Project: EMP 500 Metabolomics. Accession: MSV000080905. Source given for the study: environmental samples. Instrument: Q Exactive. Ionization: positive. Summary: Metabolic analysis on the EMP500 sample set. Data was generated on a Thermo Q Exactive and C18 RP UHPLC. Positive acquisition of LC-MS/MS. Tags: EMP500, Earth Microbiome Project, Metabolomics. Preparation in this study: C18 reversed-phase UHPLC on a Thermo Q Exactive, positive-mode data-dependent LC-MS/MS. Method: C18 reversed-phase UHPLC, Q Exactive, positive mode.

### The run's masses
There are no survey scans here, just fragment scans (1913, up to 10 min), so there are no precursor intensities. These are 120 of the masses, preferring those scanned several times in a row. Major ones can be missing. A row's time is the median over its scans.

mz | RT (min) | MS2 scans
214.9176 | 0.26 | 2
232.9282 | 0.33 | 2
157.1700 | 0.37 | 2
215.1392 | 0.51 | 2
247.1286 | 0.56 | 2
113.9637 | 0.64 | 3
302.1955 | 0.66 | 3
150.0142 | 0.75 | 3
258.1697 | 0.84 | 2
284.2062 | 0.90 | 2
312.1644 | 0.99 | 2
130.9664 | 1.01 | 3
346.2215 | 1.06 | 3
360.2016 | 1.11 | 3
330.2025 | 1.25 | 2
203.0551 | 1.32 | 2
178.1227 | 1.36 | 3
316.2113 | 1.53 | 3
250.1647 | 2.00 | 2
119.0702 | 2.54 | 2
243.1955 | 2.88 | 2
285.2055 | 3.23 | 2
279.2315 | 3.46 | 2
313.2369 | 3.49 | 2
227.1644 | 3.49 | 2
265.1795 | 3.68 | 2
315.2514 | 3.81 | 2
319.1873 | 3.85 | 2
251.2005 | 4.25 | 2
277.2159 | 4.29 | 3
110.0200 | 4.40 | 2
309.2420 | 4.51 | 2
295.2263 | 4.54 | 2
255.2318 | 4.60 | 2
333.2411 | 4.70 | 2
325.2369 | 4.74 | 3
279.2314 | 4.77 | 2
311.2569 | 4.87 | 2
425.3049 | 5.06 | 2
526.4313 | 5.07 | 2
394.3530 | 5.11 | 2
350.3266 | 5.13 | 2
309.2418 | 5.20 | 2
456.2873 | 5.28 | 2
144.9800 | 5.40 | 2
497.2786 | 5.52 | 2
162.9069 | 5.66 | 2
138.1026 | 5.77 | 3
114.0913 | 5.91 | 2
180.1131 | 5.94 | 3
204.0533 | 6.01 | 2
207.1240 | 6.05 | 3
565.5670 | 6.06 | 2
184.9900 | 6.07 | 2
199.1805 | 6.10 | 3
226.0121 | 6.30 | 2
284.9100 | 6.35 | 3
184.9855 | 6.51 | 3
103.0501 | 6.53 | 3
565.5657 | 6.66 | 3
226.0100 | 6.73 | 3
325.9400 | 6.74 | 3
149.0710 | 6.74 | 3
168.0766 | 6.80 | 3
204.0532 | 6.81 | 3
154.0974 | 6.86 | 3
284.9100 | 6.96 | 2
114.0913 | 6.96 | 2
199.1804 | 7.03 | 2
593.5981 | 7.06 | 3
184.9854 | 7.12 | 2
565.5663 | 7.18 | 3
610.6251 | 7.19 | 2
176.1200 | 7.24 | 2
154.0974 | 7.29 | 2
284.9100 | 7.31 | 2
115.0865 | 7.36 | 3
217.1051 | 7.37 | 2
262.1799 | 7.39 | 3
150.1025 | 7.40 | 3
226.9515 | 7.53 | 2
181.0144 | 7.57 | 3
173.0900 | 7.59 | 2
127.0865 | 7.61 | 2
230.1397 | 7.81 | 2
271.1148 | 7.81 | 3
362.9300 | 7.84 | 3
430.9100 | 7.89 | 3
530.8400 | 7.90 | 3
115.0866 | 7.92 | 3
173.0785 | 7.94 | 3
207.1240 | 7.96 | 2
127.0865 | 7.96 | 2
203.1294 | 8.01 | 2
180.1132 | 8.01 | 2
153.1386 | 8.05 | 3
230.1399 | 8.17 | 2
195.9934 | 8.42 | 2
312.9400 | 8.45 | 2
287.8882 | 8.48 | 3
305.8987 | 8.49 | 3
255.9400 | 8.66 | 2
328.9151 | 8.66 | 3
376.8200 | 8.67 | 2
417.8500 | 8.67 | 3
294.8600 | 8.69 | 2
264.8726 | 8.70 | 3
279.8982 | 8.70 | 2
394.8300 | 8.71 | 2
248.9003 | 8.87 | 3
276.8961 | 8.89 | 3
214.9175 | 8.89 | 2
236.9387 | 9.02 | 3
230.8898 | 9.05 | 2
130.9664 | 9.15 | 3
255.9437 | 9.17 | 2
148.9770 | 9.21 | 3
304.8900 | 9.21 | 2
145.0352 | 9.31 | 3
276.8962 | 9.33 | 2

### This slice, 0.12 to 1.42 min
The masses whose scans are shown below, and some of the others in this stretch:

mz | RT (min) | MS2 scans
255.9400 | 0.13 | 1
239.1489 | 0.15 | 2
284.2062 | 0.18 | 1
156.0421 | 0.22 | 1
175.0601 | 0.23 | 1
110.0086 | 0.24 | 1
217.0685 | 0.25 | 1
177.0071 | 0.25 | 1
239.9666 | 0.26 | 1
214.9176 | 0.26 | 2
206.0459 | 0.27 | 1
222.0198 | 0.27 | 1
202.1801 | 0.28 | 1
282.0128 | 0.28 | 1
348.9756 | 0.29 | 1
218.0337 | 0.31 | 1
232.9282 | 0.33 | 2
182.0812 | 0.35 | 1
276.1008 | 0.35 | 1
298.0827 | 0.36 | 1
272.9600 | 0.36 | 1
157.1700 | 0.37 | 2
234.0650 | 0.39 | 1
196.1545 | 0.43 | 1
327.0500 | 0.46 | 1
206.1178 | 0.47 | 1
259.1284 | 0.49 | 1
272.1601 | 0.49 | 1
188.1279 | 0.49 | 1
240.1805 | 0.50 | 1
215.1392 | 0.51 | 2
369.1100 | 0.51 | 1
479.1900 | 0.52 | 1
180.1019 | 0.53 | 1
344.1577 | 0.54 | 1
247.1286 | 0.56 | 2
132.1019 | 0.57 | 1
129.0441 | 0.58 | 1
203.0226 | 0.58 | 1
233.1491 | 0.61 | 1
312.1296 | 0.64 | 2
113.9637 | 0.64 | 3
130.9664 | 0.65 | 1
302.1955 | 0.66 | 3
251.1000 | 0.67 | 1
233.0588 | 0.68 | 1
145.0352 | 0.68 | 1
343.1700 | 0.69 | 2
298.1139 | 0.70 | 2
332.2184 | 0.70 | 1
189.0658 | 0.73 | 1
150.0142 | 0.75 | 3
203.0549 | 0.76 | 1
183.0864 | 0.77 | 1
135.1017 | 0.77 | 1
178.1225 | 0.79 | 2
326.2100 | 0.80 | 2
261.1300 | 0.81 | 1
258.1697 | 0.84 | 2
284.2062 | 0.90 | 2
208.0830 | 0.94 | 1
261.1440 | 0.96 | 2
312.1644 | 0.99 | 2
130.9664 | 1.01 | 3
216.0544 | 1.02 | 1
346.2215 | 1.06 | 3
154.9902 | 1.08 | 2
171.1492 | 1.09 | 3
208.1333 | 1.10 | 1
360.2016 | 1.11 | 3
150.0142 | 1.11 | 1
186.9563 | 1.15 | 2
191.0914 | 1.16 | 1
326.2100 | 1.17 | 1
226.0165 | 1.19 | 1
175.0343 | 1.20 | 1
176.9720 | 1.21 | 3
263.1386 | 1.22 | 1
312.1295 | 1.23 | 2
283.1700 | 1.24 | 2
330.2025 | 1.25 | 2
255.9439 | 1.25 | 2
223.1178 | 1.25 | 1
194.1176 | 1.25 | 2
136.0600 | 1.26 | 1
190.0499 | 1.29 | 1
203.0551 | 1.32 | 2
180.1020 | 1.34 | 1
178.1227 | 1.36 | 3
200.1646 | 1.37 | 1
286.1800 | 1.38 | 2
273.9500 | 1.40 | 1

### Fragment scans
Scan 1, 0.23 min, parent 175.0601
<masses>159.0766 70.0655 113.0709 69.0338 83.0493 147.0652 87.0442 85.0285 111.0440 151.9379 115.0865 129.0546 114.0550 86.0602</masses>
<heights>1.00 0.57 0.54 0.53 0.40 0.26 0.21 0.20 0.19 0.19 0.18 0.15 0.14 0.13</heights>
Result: Precursor loses CO to 147.0652, CH2O2 to 129.0546, CH2O2 + H2O to 111.0440. Small ions: 114.0550 C5H8NO2+, 87.0442 C4H7O2+, 85.0285 C4H5O2+, 70.0655 C4H8N+, 69.0338 C4H5O+. No formula scored well. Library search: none.

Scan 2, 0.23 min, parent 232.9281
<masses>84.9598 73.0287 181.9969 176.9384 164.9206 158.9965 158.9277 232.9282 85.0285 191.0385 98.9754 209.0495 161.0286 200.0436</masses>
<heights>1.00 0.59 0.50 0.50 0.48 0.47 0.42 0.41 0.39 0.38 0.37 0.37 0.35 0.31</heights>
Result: Reads as inorganic or metal-containing ion. This scan alone may not settle the call.

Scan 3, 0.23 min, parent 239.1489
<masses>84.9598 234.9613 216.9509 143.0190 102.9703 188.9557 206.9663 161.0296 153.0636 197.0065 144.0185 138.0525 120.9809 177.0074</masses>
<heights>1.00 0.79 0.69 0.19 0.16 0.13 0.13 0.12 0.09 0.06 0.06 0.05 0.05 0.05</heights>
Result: The ion is C10H23O6+. Much of the strong signal is not assigned to this ion.

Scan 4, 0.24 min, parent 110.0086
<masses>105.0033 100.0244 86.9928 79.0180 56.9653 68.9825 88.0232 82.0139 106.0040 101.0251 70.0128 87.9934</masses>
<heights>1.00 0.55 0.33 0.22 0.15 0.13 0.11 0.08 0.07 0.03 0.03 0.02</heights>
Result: Probably not a sample metabolite as such: magnesium adduct ion, MgC3H4NO2+.

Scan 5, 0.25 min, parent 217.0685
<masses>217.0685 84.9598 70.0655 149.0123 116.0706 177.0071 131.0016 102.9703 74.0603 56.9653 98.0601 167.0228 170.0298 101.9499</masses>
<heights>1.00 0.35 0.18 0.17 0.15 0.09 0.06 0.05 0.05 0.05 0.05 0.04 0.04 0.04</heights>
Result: Small ions: 74.0603 C3H8NO+, 70.0655 C4H8N+. No formula scored well. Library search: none.

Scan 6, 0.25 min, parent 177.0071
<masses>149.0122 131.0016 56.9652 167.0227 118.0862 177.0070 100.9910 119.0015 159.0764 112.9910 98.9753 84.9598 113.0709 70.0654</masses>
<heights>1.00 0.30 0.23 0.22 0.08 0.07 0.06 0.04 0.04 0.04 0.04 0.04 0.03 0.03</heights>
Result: Probably not a sample metabolite as such: calcium adduct ion, CaC4H9O5+.

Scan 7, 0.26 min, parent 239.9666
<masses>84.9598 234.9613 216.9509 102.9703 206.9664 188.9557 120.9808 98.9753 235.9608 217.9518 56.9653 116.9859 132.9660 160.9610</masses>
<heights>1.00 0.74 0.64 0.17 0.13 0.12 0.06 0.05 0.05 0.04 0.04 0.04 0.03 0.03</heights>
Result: Reads as inorganic or metal-containing ion.

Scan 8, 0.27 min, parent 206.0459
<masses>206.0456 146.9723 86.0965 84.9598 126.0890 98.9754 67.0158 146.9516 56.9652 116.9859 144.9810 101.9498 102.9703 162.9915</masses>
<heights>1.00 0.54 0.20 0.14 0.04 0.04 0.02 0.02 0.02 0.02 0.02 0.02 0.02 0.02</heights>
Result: Likely choline sulfate, C[N+](C)(C)CCOS(=O)(=O)[O-] (C5H13NO4S, [M+Na]+).
Peaks:
67.0158 C2H4NaO+ (C3H9NO3S lost)
86.0965 C5H12N+ (HNaO4S lost)
98.9754 H3O4S+ (C5H10NNa lost)
126.0890 C5H13NNaO+ (piece *OCC[N+](C)(C)C)
146.9723 C2H4NaO4S+ (C3H9N lost)
206.0456 precursor
Candidates for C5H13NO4S [M+Na]+, with the chance of each:
0.77 choline sulfate, C[N+](C)(C)CCOS(=O)(=O)[O-]
0.23 none of these

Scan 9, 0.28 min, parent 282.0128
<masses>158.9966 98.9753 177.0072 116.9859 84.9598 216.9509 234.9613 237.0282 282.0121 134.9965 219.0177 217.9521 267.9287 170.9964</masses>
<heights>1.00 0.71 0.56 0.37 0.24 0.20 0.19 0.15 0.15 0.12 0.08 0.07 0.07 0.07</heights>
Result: Probably not a sample metabolite as such: calcium adduct ion, CaC6H12NO9+.

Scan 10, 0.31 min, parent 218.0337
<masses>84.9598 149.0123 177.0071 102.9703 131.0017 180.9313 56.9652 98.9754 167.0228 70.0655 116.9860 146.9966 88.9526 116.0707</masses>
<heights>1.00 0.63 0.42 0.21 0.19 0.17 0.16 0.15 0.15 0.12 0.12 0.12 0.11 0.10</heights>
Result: Small ions: 70.0655 C4H8N+. No formula scored well. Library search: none.

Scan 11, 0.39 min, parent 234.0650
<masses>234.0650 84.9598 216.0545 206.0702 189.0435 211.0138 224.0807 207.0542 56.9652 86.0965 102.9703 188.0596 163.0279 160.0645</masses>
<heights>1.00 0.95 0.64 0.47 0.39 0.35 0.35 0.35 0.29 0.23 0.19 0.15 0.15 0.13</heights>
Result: Probably not a sample metabolite as such: calcium adduct ion, CaC7H16NO5+.

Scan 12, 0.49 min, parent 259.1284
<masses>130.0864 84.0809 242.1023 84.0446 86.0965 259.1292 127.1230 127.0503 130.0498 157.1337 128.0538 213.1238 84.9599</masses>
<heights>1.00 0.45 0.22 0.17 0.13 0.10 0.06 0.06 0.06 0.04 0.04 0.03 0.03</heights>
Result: Ion C11H19N2O5+, likely [M+H]+ of C11H18N2O5; structure open. Likely class: Carboxylic acids and derivatives.
Peaks:
84.0446 C4H6NO+ (C7H13NO4 lost)
84.0809 C5H10N+ (C6H9NO5 lost)
86.0965 C5H12N+ (C6H7NO5 lost)
127.0503 C5H7N2O2+ (C6H12O3 lost)
127.1230 C7H15N2+ (C4H4O5 lost)
130.0498 C5H8NO3+ (C6H11NO2 lost)
130.0864 C6H12NO2+ (C5H7NO3 lost)
242.1023 C11H16NO5+ (NH3 lost)
259.1292 precursor
Candidates for C11H18N2O5 [M+H]+, with the chance of each:
0.06 C=C(C)CC(NC(=O)CCC(N)C(=O)O)C(=O)O (in silico)
0.05 CC=C(C)C(NC(=O)CCC(N)C(=O)O)C(=O)O (in silico)
0.89 none of these

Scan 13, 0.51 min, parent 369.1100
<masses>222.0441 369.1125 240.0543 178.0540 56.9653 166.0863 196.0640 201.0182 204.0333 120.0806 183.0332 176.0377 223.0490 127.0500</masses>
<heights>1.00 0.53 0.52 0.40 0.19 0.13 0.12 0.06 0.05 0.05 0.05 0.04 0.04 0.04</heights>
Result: Small ions: 120.0806 C8H10N+. Formula candidates: C16H21N2O6S+, score 0.13. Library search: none.

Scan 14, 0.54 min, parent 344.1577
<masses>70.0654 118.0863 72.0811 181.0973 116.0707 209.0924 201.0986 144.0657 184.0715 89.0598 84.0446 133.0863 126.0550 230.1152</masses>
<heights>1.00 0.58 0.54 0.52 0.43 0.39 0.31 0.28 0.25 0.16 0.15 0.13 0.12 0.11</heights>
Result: Small ions: 144.0657 C6H10NO3+, 133.0863 C6H13O3+, 118.0863 C5H12NO2+, 116.0707 C5H10NO2+, 89.0598 C4H9O2+, 84.0446 C4H6NO+, 72.0811 C4H10N+, 70.0654 C4H8N+. No formula scored well. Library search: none.

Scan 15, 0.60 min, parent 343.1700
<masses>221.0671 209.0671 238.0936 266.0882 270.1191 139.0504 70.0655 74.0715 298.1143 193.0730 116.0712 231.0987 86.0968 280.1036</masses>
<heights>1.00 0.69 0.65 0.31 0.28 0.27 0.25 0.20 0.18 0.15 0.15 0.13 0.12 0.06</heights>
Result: Small ions: 139.0504 C6H7N2O2+, 116.0712 C5H10NO2+, 86.0968 C5H12N+, 74.0715 C2H8N3+, 70.0655 C4H8N+. No formula scored well. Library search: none.

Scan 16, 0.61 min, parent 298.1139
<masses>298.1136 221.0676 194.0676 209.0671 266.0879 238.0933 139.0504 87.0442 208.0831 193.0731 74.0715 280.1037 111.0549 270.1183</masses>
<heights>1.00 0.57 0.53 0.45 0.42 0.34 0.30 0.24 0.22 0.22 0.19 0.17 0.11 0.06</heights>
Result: The ion is C11H16N5O5+.
Peaks:
87.0442 C4H7O2+
111.0549 C5H7N2O+ (C6H9N3O4 lost)
139.0504 C6H7N2O2+ (C5H9N3O3 lost)
193.0731 C8H9N4O2+ (C3H7NO3 lost)
194.0676 C7H8N5O2+ (C4H8O3 lost)
208.0831 C8H10N5O2+ (C3H6O3 lost)
209.0671 C8H9N4O3+ (C3H7NO2 lost)
221.0676 C9H9N4O3+ (C2H7NO2 lost)
238.0933 C9H12N5O3+ (C2H4O2 lost)
266.0879 C10H12N5O4+ (CH4O lost)
280.1037 C11H14N5O4+ (H2O lost)
298.1136 precursor

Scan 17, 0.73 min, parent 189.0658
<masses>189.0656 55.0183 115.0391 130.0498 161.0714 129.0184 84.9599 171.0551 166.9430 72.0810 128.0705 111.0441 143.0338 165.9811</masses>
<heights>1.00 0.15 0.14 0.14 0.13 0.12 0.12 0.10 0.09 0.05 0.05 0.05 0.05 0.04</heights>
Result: Precursor loses H2O to 171.0551, CO to 161.0714. Small ions: 55.0183 C3H3O+. No formula scored well. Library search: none.

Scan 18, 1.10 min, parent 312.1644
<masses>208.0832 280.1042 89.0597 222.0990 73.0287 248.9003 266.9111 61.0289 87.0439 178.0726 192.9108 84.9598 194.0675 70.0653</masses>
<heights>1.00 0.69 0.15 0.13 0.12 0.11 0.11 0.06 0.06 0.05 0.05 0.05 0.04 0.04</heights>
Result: Tentative composition C12H26NO8+. This scan alone may not settle the call.

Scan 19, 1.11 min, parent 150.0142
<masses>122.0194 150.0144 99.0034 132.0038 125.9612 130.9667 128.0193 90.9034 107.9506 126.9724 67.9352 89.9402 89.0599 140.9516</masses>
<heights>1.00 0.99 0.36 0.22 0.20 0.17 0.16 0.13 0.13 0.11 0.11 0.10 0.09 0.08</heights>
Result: Precursor loses H2O to 132.0038, CO to 122.0194. No formula scored well. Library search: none.

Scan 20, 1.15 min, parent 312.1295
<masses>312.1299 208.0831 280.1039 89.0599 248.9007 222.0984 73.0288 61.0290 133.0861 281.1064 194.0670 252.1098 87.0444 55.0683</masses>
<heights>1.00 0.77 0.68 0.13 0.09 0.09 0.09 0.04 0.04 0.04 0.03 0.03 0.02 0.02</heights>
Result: Precursor loses CH4O to 280.1039. Small ions: 89.0599 C4H9O2+, 73.0288 C3H5O2+, 61.0290 C2H5O2+. Formula candidates: C12H26NO4S2+, score 0.14. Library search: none.

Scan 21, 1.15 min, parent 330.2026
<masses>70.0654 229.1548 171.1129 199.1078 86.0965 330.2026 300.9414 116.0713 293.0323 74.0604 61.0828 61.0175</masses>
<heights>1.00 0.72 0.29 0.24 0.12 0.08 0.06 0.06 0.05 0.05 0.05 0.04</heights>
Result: Ion C15H28N3O5+, likely [M+H]+ of C15H27N3O5; structure open.
Peaks:
70.0654 C4H8N+
74.0604 C3H8NO+
86.0965 C5H12N+
116.0713 C5H10NO2+
171.1129 C8H15N2O2+ (C7H13NO3 lost)
199.1078 C9H15N2O3+ (C6H13NO2 lost)
229.1548 C11H21N2O3+ (C4H7NO2 lost)
330.2026 precursor
Candidates for C15H27N3O5 [M+H]+, with the chance of each:
0.27 Thr-Pro-Ile, CCC(C)C(NC(=O)C1CCCN1C(=O)C(N)C(C)O)C(=O)O
0.15 Thr-Pro-Leu, CC(C)CC(NC(=O)C1CCCN1C(=O)C(N)C(C)O)C(=O)O
0.58 none of these

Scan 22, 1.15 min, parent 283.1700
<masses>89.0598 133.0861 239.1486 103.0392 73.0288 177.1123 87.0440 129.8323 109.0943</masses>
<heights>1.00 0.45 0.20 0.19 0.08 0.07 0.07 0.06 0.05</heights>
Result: Small ions: 133.0861 C6H13O3+, 89.0598 C4H9O2+, 87.0440 C4H7O2+, 73.0288 C3H5O2+. No formula scored well. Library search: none.

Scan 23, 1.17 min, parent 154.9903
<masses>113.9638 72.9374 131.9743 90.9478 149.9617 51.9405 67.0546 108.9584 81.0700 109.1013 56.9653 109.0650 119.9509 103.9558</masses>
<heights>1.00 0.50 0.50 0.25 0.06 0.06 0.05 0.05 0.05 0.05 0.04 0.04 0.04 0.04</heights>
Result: Reads as inorganic or metal-containing ion.

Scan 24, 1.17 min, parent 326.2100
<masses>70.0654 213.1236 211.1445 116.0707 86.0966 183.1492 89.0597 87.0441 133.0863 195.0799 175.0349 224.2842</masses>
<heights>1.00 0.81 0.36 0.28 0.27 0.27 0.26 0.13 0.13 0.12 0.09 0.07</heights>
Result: Ion C16H28N3O4+, likely [M+H]+ of C16H27N3O4; structure open.
Peaks:
70.0654 C4H8N+
86.0966 C5H12N+
87.0441 C4H7O2+
116.0707 C5H10NO2+
183.1492 C10H19N2O+ (C6H9NO3 lost)
211.1445 C11H19N2O2+ (C5H9NO2 lost)
213.1236 C10H17N2O3+ (C6H11NO lost)
Candidates for C16H27N3O4 [M+H]+, with the chance of each:
0.18 Ile-Pro-Pro, CCC(C)C(N)C(=O)N1CCCC1C(=O)N1CCCC1C(=O)O
0.11 Leu-Pro-Pro, CC(C)CC(N)C(=O)N1CCCC1C(=O)N1CCCC1C(=O)O
0.71 none of these

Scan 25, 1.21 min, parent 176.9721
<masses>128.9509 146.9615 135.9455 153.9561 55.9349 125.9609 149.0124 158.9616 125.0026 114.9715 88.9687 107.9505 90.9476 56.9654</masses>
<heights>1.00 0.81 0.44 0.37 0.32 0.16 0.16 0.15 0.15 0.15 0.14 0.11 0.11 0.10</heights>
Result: Reads as inorganic or metal-containing ion.

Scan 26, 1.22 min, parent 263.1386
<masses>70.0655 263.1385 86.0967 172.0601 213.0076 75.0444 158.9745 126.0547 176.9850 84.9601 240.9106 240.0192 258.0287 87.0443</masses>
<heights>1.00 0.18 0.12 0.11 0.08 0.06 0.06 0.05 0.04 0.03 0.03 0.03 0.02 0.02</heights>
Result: Ion C14H19N2O3+, likely [M+H]+ of C14H18N2O3; structure open.
Peaks:
70.0655 C4H8N+ (C10H11NO3 lost)
75.0444 C3H7O2+ (C11H12N2O lost)
86.0967 C5H12N+ (C9H7NO3 lost)
126.0547 C6H8NO2+ (C8H11NO lost)
263.1385 precursor
Candidates for C14H18N2O3 [M+H]+, with the chance of each:
0.16 Prolylyphenylalanine, O=C(O)C(Cc1ccccc1)NC(=O)C1CCCN1
0.84 none of these

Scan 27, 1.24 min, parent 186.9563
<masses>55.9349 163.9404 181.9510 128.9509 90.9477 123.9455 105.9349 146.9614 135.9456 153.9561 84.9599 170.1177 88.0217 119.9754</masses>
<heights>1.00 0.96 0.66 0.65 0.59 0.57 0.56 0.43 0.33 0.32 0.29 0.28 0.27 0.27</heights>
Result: Reads as inorganic or metal-containing ion.

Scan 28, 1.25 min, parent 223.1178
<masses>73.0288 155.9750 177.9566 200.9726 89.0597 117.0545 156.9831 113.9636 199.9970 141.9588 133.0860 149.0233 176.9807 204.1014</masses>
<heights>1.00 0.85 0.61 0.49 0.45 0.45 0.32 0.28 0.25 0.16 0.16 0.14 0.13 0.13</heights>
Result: Ion C9H19O6+, likely [M+H]+ of C9H18O6; structure open. Much of the strong signal is not assigned to this ion.

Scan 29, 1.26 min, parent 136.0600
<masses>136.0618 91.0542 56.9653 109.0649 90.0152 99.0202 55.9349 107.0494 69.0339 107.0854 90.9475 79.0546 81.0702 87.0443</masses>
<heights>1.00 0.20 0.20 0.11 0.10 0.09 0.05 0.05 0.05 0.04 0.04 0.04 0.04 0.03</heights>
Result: The ion is C4H10NO4+. Possibly formed in the source.

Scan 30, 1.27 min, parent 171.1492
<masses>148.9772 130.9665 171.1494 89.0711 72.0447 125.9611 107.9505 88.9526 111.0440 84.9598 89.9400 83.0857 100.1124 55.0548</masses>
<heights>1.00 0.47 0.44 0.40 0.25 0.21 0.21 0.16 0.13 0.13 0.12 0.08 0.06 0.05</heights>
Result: Tentative composition C9H19N2O+. Much of the strong signal is not assigned to this ion.

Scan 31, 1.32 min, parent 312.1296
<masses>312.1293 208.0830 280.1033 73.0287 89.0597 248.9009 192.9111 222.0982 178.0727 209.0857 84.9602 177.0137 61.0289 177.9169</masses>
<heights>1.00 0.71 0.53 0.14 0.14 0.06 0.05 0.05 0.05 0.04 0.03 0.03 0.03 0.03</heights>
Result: Precursor loses CH4O to 280.1033. Small ions: 89.0597 C4H9O2+, 73.0287 C3H5O2+. No formula scored well. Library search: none.

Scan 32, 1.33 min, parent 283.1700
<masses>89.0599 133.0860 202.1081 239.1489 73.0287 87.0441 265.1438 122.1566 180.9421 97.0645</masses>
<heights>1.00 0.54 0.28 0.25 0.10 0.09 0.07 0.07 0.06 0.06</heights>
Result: Small ions: 89.0599 C4H9O2+, 87.0441 C4H7O2+, 73.0287 C3H5O2+. No formula scored well. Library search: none.

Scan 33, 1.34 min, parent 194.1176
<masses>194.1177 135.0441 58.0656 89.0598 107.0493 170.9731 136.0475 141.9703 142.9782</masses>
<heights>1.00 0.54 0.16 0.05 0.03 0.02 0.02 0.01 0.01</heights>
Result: Ion C11H16NO2+, likely [M]+ of C11H16NO2; structure open.
Peaks:
58.0656 C3H8N+ (C8H8O2 lost)
107.0493 C7H7O+ (C4H9NO lost)
135.0441 C8H7O2+ (C3H9N lost)
194.1177 precursor
Candidates for C11H16NO2 [M]+, with the chance of each:
0.57 (4-carboxyphenyl)methyl-trimethylazanium, C[N+](C)(C)Cc1ccc(C(=O)O)cc1
0.06 (3-carboxyphenyl)methyl-trimethylazanium, C[N+](C)(C)Cc1cccc(C(=O)O)c1
0.37 none of these

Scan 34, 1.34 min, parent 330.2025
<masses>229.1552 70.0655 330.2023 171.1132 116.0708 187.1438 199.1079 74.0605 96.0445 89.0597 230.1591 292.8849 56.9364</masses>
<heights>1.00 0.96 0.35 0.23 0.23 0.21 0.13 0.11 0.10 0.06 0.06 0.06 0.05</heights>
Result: Ion C15H28N3O5+, likely [M+H]+ of C15H27N3O5; structure open. Likely class: Carboxylic acids and derivatives.
Peaks:
70.0655 C4H8N+
74.0605 C3H8NO+
89.0597 C4H9O2+
96.0445 C5H6NO+
116.0708 C5H10NO2+
171.1132 C8H15N2O2+ (C7H13NO3 lost)
187.1438 C9H19N2O2+ (C6H9NO3 lost)
199.1079 C9H15N2O3+ (C6H13NO2 lost)
229.1552 C11H21N2O3+ (C4H7NO2 lost)
330.2023 precursor
Candidates for C15H27N3O5 [M+H]+, with the chance of each:
0.27 Thr-Pro-Ile, CCC(C)C(NC(=O)C1CCCN1C(=O)C(N)C(C)O)C(=O)O
0.15 Thr-Pro-Leu, CC(C)CC(NC(=O)C1CCCN1C(=O)C(N)C(C)O)C(=O)O
0.58 none of these

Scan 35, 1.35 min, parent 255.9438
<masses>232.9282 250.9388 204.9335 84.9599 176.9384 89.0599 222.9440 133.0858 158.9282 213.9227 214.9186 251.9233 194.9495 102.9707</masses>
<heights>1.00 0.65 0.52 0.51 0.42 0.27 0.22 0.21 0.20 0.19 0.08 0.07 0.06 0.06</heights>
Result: Reads as inorganic or metal-containing ion.

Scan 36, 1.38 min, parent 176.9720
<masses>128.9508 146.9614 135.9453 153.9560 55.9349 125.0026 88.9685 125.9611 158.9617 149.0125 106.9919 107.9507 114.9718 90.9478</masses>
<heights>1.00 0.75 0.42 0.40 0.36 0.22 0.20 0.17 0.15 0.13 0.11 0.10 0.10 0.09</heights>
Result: Reads as inorganic or metal-containing ion.

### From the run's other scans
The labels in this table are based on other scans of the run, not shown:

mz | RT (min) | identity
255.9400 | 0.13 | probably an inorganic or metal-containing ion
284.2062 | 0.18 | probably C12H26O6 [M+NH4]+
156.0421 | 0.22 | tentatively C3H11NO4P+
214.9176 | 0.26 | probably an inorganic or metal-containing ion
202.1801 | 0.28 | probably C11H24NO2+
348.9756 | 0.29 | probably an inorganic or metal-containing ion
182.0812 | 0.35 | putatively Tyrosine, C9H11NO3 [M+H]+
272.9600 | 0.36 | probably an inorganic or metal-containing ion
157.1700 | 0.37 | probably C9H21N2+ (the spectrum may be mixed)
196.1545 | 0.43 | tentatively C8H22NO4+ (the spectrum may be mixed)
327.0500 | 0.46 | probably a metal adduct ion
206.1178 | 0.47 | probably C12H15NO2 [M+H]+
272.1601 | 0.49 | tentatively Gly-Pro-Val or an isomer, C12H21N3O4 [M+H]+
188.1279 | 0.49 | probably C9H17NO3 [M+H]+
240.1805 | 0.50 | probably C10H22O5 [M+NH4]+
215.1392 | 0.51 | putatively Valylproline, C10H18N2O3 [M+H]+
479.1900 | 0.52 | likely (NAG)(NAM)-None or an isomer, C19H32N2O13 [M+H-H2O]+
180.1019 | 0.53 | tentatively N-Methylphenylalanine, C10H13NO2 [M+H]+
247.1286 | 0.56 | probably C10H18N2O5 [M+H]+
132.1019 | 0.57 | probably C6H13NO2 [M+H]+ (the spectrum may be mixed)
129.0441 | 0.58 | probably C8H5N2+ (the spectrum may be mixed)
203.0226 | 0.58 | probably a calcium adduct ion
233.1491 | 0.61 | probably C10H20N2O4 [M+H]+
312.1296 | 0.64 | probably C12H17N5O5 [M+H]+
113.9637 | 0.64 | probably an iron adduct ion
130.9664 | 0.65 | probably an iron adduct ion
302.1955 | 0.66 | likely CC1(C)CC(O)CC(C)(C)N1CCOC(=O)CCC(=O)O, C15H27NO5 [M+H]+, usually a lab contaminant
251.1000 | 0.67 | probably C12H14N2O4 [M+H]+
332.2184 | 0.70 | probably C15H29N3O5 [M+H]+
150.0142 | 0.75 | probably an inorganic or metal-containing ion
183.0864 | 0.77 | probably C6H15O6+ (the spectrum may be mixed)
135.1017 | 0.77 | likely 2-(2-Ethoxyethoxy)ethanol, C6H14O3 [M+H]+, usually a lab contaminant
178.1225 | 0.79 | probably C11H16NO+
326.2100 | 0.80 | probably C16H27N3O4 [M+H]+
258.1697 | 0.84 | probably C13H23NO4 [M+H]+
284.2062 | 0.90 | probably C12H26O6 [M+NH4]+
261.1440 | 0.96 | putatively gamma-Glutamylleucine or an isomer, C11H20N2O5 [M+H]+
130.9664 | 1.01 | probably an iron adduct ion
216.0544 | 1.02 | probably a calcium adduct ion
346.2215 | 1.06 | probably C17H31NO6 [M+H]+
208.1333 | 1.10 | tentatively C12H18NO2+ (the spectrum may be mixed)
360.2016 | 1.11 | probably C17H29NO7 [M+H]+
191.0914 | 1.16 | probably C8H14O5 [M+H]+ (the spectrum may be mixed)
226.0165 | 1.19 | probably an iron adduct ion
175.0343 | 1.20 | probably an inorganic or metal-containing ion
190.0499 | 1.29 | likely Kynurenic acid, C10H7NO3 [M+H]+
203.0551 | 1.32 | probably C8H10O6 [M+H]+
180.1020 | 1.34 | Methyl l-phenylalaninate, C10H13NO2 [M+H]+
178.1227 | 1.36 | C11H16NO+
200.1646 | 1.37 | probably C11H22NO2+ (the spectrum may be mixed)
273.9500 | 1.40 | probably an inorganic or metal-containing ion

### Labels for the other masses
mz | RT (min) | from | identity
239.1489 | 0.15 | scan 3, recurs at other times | probably C10H23O6+ (the spectrum may be mixed) (perhaps background, or a peak's tail)
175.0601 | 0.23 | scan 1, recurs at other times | unassigned (perhaps background, or a peak's tail)
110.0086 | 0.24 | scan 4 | probably a magnesium adduct ion
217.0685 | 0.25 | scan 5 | unassigned
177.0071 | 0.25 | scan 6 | probably a calcium adduct ion
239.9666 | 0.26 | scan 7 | probably an inorganic or metal-containing ion
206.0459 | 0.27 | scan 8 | likely choline sulfate, C5H13NO4S [M+Na]+
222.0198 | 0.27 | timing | probably [M+K]+ of the molecule that gives 206.0459 (likely choline sulfate)
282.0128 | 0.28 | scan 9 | probably a calcium adduct ion
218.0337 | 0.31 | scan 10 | unassigned
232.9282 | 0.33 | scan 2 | probably an inorganic or metal-containing ion
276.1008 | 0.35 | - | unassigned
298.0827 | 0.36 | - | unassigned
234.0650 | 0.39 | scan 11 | probably a calcium adduct ion
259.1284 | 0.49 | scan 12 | probably C11H18N2O5 [M+H]+
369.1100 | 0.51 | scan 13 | unassigned
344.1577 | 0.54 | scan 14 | unassigned
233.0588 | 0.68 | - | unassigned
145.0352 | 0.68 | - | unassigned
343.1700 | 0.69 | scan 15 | unassigned
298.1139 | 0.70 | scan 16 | C11H16N5O5+
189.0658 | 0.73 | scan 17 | unassigned
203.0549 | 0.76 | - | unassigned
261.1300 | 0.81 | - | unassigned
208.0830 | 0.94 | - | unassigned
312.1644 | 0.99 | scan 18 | tentatively C12H26NO8+
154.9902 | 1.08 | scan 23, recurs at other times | probably an inorganic or metal-containing ion (perhaps background, or a peak's tail)
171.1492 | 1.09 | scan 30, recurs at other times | tentatively C9H19N2O+ (the spectrum may be mixed) (perhaps background, or a peak's tail)
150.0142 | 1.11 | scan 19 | unassigned
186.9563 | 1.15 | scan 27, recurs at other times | probably an inorganic or metal-containing ion (perhaps background, or a peak's tail)
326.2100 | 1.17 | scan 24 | probably C16H27N3O4 [M+H]+
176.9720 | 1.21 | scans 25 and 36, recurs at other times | probably an inorganic or metal-containing ion (perhaps background, or a peak's tail)
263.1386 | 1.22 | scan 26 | probably C14H18N2O3 [M+H]+
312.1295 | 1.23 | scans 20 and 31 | unassigned
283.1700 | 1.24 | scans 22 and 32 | unassigned
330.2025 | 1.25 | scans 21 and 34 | probably C15H27N3O5 [M+H]+
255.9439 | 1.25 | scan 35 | probably an inorganic or metal-containing ion
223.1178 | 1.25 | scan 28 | probably C9H18O6 [M+H]+ (the spectrum may be mixed)
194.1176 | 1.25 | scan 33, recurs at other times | probably C11H16NO2 [M]+ (perhaps background, or a peak's tail)
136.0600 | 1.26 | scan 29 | probably C4H10NO4+
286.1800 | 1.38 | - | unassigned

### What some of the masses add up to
- At 0.27 min, 2 masses probably come from one molecule, likely choline sulfate (C5H13NO4S): 206.0459 [M+Na]+ and 222.0198 [M+K]+.